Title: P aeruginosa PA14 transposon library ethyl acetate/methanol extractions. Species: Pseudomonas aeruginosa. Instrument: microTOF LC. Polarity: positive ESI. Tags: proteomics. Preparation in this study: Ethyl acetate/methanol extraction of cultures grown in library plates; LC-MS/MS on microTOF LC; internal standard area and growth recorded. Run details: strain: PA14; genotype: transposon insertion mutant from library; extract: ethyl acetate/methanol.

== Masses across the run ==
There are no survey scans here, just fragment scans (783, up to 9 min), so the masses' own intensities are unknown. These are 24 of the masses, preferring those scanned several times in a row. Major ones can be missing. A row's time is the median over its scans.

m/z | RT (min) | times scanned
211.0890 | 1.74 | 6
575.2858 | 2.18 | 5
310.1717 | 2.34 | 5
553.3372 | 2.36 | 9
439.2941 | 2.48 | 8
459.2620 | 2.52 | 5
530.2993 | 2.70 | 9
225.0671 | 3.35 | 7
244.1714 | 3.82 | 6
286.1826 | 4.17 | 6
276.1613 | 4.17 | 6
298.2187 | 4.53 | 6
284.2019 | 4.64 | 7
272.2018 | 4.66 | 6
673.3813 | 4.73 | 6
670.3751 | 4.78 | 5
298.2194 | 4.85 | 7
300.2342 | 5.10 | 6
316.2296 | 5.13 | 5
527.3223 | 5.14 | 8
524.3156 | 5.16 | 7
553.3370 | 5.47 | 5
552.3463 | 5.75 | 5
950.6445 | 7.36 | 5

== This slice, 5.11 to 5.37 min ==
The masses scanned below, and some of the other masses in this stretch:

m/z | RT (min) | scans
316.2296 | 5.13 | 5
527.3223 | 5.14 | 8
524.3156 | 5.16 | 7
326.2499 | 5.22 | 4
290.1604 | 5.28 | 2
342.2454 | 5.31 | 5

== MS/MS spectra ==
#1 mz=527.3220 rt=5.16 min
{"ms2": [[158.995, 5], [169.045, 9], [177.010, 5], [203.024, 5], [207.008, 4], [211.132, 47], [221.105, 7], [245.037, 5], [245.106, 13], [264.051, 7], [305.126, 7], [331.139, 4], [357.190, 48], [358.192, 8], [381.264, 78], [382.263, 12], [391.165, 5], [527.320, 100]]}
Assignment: Likely Rha-C10-C10, CCCCCCCC(CC(=O)O)OC(=O)CC(CCCCCCC)OC1OC(C)C(O)C(O)C1O or a close isomer (C26H48O9, [M+Na]+).
Peaks:
- 169.045 C6H10NaO4+
- 305.126 C13H21O8+
- 527.320 precursor

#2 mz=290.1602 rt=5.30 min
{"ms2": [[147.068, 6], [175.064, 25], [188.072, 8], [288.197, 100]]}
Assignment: Ion formula probably C14H20N5O2+. Much of the strong signal is not assigned to this ion.

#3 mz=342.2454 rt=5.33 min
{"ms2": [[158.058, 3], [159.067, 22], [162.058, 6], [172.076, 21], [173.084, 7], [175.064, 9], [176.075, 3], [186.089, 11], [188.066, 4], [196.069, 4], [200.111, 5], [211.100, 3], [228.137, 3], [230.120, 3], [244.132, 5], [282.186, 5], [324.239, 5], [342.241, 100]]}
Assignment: Ion formula probably C22H32NO2+.
Peaks:
- 158.058 C10H8NO+
- 172.076 C11H10NO+
- 186.089 C12H12NO+
- 228.137 C15H18NO+
- 244.132 C15H18NO2+
- 282.186 C19H24NO+
- 342.241 precursor

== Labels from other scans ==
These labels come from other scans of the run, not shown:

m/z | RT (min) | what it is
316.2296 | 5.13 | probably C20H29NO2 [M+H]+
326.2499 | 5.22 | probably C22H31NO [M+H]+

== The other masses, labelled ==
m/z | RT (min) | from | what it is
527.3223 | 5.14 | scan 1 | likely Rha-C10-C10 or an isomer, C26H48O9 [M+Na]+
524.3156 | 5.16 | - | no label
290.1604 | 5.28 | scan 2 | tentatively C14H20N5O2+ (the spectrum may be mixed)
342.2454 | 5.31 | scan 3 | tentatively C22H32NO2+